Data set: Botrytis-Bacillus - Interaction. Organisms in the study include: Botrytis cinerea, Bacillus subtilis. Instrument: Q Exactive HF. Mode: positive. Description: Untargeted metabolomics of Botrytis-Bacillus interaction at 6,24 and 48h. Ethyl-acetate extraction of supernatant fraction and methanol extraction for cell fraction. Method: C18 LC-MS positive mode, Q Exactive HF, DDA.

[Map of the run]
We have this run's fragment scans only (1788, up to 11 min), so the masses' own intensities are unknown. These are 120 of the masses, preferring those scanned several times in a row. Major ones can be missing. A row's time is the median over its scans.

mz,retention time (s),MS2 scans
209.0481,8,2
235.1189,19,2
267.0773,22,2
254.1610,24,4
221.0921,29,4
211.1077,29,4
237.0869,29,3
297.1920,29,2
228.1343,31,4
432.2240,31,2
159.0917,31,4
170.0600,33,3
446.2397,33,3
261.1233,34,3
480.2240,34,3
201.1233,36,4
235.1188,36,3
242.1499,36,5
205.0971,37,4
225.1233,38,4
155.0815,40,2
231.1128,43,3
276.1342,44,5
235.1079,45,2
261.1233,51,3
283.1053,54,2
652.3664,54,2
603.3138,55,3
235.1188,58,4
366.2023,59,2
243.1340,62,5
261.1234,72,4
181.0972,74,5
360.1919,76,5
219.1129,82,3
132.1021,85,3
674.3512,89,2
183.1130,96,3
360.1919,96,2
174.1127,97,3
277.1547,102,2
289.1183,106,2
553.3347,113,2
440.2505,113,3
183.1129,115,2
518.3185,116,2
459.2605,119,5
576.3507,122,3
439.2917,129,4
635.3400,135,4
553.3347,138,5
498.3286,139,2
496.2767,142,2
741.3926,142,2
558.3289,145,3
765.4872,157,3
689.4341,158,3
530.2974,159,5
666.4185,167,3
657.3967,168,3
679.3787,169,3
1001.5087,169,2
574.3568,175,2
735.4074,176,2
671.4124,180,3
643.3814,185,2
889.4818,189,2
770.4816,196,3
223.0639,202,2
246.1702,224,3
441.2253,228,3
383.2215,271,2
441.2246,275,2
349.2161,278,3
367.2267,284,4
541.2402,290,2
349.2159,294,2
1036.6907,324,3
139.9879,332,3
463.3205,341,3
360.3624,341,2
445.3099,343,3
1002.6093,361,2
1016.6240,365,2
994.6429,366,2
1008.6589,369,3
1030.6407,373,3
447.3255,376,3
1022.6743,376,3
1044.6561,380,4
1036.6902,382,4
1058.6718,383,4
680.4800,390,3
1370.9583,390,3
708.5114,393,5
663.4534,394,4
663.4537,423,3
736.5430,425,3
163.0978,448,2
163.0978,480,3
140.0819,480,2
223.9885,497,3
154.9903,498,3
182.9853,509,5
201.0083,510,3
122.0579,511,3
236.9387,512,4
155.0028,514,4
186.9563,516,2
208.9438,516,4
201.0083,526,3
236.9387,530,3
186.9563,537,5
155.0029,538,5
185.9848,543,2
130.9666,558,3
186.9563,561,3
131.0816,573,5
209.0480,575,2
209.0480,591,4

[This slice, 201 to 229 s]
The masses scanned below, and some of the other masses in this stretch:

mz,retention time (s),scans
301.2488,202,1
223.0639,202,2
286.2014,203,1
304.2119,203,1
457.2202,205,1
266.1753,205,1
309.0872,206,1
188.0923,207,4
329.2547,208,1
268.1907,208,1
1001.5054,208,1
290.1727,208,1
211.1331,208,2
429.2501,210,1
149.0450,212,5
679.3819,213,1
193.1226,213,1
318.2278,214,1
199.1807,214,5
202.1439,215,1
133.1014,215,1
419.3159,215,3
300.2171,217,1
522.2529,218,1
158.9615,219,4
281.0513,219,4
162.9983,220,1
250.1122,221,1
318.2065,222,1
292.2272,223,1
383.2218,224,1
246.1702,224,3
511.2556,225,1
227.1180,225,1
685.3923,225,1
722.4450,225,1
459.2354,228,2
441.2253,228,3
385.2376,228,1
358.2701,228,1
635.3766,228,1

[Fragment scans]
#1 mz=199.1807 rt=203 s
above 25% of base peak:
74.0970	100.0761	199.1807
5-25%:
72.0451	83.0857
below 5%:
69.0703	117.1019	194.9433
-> Likely formula C11H22N2O ([M+H]+, ion C11H23N2O+). Class: Organic carbonic acids and derivatives.
Peaks: 72.0451 C3H6NO+; 74.0970 C4H12N+; 83.0857 C6H11+; 100.0761 C5H10NO+ (loss of C6H13N); 199.1807 C11H23N2O+ (precursor)
Chance of each structure for C11H22N2O [M+H]+: 3-cyclohexyl-1,1-diethylurea, CCN(CC)C(=O)NC1CCCCC1 20%; something else 80%

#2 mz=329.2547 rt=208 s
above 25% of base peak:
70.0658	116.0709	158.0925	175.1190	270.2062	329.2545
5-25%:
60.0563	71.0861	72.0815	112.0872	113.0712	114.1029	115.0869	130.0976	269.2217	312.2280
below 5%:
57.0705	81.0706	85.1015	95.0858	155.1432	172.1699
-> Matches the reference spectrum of C10:0 N-Acyl Arginine. Formula C16H32N4O3, ion [M+H]+, structure CCCCCCCCCC(=O)NC(CCCN=C(N)N)C(=O)O. No standard was run, so an isomer is possible.
Peaks: 57.0705 C4H9+; 70.0658 C4H8N+; 71.0861 C5H11+; 72.0815 C4H10N+; 81.0706 C6H9+; 85.1015 C6H13+; 95.0858 C7H11+; 112.0872 C5H10N3+; 113.0712 C5H9N2O+; 114.1029 C5H12N3+; 115.0869 C5H11N2O+; 116.0709 C5H10NO2+; 130.0976 C5H12N3O+; 155.1432 C10H19O+; 158.0925 C6H12N3O2+; 172.1699 C10H22NO+; 175.1190 C6H15N4O2+; 270.2062 C15H28NO3+ (loss of CH5N3); 312.2280 C16H30N3O3+ (loss of NH3); 329.2545 C16H33N4O3+ (precursor)

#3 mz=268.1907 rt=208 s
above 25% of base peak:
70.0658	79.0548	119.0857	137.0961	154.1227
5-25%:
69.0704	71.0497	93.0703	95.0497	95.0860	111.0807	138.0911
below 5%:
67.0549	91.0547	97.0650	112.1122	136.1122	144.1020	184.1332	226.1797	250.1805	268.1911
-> Composition C15H26NO3+; not identified further.
Peaks: 67.0549 C5H7+; 69.0704 C5H9+; 70.0658 C4H8N+; 71.0497 C4H7O+; 79.0548 C6H7+; 91.0547 C7H7+; 93.0703 C7H9+; 95.0497 C6H7O+; 95.0860 C7H11+; 111.0807 C7H11O+; 119.0857 C9H11+; 137.0961 C9H13O+; 138.0911 C8H12NO+; 154.1227 C9H16NO+; 268.1911 C15H26NO3+ (precursor)

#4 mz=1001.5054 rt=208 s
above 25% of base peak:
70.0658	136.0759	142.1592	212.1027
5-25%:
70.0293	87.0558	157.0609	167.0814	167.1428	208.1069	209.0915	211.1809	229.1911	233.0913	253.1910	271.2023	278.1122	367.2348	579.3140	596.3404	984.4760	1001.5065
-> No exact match. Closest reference: Iturin A-4, CC(C)CCCCCCCCCC1CC(=O)NC(CC(N)=O)C(=O)NC(Cc2ccc(O)cc2)C(=O)NC(CC(N)=O)C(=O)NC(CCC(N)=O)C(=O)N2CCCC2C(=O)NC(CC(N)=O)C(=O)NC(CO)C(=O)N1 ([M+H]+ 1057.5677), shifted by -56.0626 (-C4H8). Ion C45H69N12O14+, neutral C45H68N12O14. The formula is firmer than the structure.
Peaks: 70.0658 C4H8N+; 87.0558 C3H7N2O+; 136.0759 C8H10NO+; 142.1592 C9H20N+; 157.0609 C6H9N2O3+; 167.0814 C8H11N2O2+; 167.1428 C11H19O+; 208.1069 C8H12N6O+•; 211.1809 C12H23N2O+; 212.1027 C9H14N3O3+; 229.1911 C12H25N2O2+; 233.0913 C10H11N5O2+•; 253.1910 C14H25N2O2+; 271.2023 C14H27N2O3+; 278.1122 C9H12N9O2+; 1001.5065 C45H69N12O14+ (precursor)

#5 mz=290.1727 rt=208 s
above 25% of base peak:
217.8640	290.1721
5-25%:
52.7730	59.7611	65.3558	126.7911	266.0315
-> Composition C15H25NNaO3+; not identified further. Another ion of the same compound would help confirm this.

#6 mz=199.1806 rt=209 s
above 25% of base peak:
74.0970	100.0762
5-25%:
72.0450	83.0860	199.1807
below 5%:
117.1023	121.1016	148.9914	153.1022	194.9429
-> Likely formula C11H22N2O ([M+H]+, ion C11H23N2O+). Class: Organic carbonic acids and derivatives.
Peaks: 72.0450 C3H6NO+; 74.0970 C4H12N+; 83.0860 C6H11+; 100.0762 C5H10NO+ (loss of C6H13N); 199.1807 C11H23N2O+ (precursor)
Chance of each structure for C11H22N2O [M+H]+: 3-cyclohexyl-1,1-diethylurea, CCN(CC)C(=O)NC1CCCCC1 20%; something else 80%

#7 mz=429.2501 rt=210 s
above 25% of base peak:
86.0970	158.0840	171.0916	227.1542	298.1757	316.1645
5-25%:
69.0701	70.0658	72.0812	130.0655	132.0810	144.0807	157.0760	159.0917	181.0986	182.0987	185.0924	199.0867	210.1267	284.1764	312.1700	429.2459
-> Likely formula C23H32N4O4 ([M+H]+, ion C23H33N4O4+).
Peaks: 69.0701 C5H9+; 70.0658 C4H8N+; 72.0812 C4H10N+; 86.0970 C5H12N+; 130.0655 C9H8N+; 132.0810 C9H10N+; 144.0807 C10H10N+; 157.0760 C10H9N2+; 158.0840 C10H10N2+•; 159.0917 C10H11N2+; 171.0916 C11H11N2+; 185.0924 C8H13N2O3+; 199.0867 C12H11N2O+; 227.1542 C15H19N2+; 284.1764 C17H22N3O+; 298.1757 C14H24N3O4+; 429.2459 C23H33N4O4+ (precursor)

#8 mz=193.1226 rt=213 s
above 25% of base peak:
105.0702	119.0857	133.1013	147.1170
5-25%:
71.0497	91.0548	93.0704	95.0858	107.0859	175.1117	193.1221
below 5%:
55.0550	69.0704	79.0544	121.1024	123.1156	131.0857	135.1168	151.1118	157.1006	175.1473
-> Composition C12H17O2+; not identified further.
Peaks: 55.0550 C4H7+; 71.0497 C4H7O+; 91.0548 C7H7+; 93.0704 C7H9+; 95.0858 C7H11+ (loss of C5H6O2); 105.0702 C8H9+ (loss of C4H8O2); 107.0859 C8H11+ (loss of C4H6O2); 119.0857 C9H11+ (loss of C3H6O2); 133.1013 C10H13+ (loss of C2H4O2); 147.1170 C11H15+ (loss of CH2O2); 175.1117 C12H15O+ (loss of H2O); 193.1221 C12H17O2+ (precursor)

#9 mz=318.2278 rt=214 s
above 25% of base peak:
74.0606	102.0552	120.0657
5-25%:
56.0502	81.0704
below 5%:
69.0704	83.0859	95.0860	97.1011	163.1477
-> Likely formula C16H31NO5 ([M+H]+, ion C16H32NO5+). Class: Carboxylic acids and derivatives.
Peaks: 56.0502 C3H6N+; 69.0704 C5H9+; 74.0606 C3H8NO+; 81.0704 C6H9+; 83.0859 C6H11+; 102.0552 C4H8NO2+; 120.0657 C4H10NO3+

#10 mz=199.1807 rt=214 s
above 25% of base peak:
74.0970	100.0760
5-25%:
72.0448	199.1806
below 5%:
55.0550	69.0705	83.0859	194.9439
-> Likely formula C11H22N2O ([M+H]+, ion C11H23N2O+).
Peaks: 69.0705 C5H9+; 72.0448 C3H6NO+; 74.0970 C4H12N+; 83.0859 C6H11+; 100.0760 C5H10NO+ (loss of C6H13N); 199.1806 C11H23N2O+ (precursor)
Chance of each structure for C11H22N2O [M+H]+: 3-cyclohexyl-1,1-diethylurea, CCN(CC)C(=O)NC1CCCCC1 20%; something else 80%

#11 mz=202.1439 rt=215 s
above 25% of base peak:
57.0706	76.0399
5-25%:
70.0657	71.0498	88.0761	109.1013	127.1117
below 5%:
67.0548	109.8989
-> Putatively Capryloylglycine (C10H19NO3, [M+H]+): CCCCCCCC(O)=NCC(=O)O.
Peaks: 57.0706 C4H9+; 67.0548 C5H7+; 76.0399 C2H6NO2+; 109.1013 C8H13+ (loss of C2H7NO3); 127.1117 C8H15O+ (loss of C2H5NO2)

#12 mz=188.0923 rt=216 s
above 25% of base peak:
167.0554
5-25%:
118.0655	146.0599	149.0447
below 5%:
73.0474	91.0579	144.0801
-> Likely siloxane background ion.

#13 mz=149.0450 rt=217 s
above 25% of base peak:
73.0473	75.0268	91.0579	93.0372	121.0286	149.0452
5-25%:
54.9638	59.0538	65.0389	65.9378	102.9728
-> Tentative composition C5H9O5+. A better scan would help confirm this. Some main peaks are unassigned, so the spectrum may be mixed.

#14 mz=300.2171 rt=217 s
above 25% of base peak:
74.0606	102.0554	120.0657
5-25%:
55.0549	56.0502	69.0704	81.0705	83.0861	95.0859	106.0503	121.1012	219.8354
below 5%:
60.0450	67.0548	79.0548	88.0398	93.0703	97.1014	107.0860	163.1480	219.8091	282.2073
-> Elutes with scan 9, and the two masses fit one molecule, C16H31NO5, as [M+H]+ there and [M+H-H2O]+ here. That would make the ion C16H30NO4+.
Peaks: 55.0549 C4H7+; 56.0502 C3H6N+; 60.0450 C2H6NO+; 69.0704 C5H9+; 74.0606 C3H8NO+; 81.0705 C6H9+; 83.0861 C6H11+; 95.0859 C7H11+; 97.1014 C7H13+; 102.0554 C4H8NO2+; 106.0503 C3H8NO3+; 120.0657 C4H10NO3+; 121.1012 C9H13+

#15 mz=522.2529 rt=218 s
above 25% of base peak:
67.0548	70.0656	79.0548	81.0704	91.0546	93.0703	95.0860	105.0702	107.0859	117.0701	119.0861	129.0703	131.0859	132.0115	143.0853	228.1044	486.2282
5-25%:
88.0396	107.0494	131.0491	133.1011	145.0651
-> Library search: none. Formula: undetermined. Fragments with one fitting formula: 143.0853 C11H11+, 133.1011 C10H13+, 131.0859 C10H11+, 129.0703 C10H9+, 119.0861 C9H11+, 117.0701 C9H9+, 107.0859 C8H11+, 107.0494 C7H7O+, 105.0702 C8H9+, 95.0860 C7H11+, 93.0703 C7H9+, 91.0546 C7H7+, 88.0396 C3H6NO2+, 81.0704 C6H9+, 79.0548 C6H7+, 70.0656 C4H8N+, 67.0548 C5H7+.

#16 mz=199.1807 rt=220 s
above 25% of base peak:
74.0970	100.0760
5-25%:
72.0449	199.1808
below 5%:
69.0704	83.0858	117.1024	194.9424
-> Likely formula C11H22N2O ([M+H]+, ion C11H23N2O+).
Peaks: 72.0449 C3H6NO+; 74.0970 C4H12N+; 100.0760 C5H10NO+ (loss of C6H13N); 199.1808 C11H23N2O+ (precursor)
Chance of each structure for C11H22N2O [M+H]+: 3-cyclohexyl-1,1-diethylurea, CCN(CC)C(=O)NC1CCCCC1 20%; something else 80%

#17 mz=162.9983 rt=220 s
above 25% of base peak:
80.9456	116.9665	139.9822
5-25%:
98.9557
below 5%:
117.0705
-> Likely inorganic or metal-containing ion.

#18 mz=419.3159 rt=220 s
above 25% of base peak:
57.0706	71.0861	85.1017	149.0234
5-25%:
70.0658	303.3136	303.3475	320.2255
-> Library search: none. Formula: undetermined. Fragments with one fitting formula: 85.1017 C6H13+, 71.0861 C5H11+, 70.0658 C4H8N+.

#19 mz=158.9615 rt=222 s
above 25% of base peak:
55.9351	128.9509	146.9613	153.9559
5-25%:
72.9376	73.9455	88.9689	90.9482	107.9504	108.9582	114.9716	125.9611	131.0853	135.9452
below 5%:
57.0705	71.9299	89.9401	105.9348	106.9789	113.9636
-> Likely salt cluster ion.

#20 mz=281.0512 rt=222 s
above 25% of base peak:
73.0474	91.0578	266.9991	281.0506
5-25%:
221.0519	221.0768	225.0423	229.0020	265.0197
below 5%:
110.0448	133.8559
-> Likely siloxane background ion.

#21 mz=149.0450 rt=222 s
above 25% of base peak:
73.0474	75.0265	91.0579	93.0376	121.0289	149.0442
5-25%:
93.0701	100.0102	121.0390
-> Tentative composition C5H9O5+. A better scan would help confirm this. Some main peaks are unassigned, so the spectrum may be mixed.

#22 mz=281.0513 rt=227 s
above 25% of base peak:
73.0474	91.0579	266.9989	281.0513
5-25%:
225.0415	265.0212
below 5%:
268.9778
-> Likely siloxane background ion.

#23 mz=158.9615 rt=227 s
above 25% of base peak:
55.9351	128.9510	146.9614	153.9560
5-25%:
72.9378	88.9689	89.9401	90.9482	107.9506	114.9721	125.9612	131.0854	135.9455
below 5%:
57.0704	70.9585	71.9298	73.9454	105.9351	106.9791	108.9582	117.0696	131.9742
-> Likely salt cluster ion.

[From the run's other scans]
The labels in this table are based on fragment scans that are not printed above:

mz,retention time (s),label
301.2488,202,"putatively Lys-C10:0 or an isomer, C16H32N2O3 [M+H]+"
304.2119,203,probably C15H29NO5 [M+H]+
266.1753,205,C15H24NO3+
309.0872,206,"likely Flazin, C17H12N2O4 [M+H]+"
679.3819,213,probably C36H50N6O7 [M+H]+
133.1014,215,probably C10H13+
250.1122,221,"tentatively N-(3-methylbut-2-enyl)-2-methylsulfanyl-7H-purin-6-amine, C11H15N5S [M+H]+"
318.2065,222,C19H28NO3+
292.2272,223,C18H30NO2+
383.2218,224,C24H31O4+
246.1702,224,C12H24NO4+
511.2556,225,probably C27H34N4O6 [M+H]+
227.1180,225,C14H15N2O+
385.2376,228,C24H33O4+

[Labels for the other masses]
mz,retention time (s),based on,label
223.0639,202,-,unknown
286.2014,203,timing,probably [M+H-H2O]+ of the molecule that gives 304.2119 (C15H29NO5)
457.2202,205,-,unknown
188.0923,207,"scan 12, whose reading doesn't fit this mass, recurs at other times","unknown (perhaps background, or a peak's tail)"
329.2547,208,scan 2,"putatively C10:0 N-Acyl Arginine, C16H32N4O3 [M+H]+"
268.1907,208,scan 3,C15H26NO3+
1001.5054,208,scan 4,probably C45H68N12O14 [M+H]+
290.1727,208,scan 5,probably C15H25NNaO3+
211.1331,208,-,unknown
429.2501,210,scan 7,probably C23H32N4O4 [M+H]+
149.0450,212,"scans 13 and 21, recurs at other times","tentatively C5H9O5+ (the spectrum may be mixed) (perhaps background, or a peak's tail)"
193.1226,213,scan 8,C12H17O2+
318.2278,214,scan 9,probably C16H31NO5 [M+H]+
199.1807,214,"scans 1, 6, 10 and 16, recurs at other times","probably C11H22N2O [M+H]+ (perhaps background, or a peak's tail)"
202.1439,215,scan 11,"putatively Capryloylglycine, C10H19NO3 [M+H]+"
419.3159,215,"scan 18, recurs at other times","unknown (perhaps background, or a peak's tail)"
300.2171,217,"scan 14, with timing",probably [M+H-H2O]+ of the molecule that gives 318.2278 (C16H31NO5)
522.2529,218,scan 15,unknown
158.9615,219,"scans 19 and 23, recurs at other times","probably a salt cluster ion (perhaps background, or a peak's tail)"
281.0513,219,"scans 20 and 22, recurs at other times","probably a siloxane background ion (perhaps background, or a peak's tail)"
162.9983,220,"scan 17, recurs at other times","probably an inorganic or metal-containing ion (perhaps background, or a peak's tail)"
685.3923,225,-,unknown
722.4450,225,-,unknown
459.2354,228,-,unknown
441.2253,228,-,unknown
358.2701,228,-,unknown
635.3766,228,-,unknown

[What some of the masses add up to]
- At 203 s, 2 masses probably come from one molecule, C15H29NO5: 304.2119 [M+H]+ and 286.2014 [M+H-H2O]+.
- At 214 s, 2 masses probably come from one molecule, C16H31NO5: 318.2278 [M+H]+ and 300.2171 [M+H-H2O]+.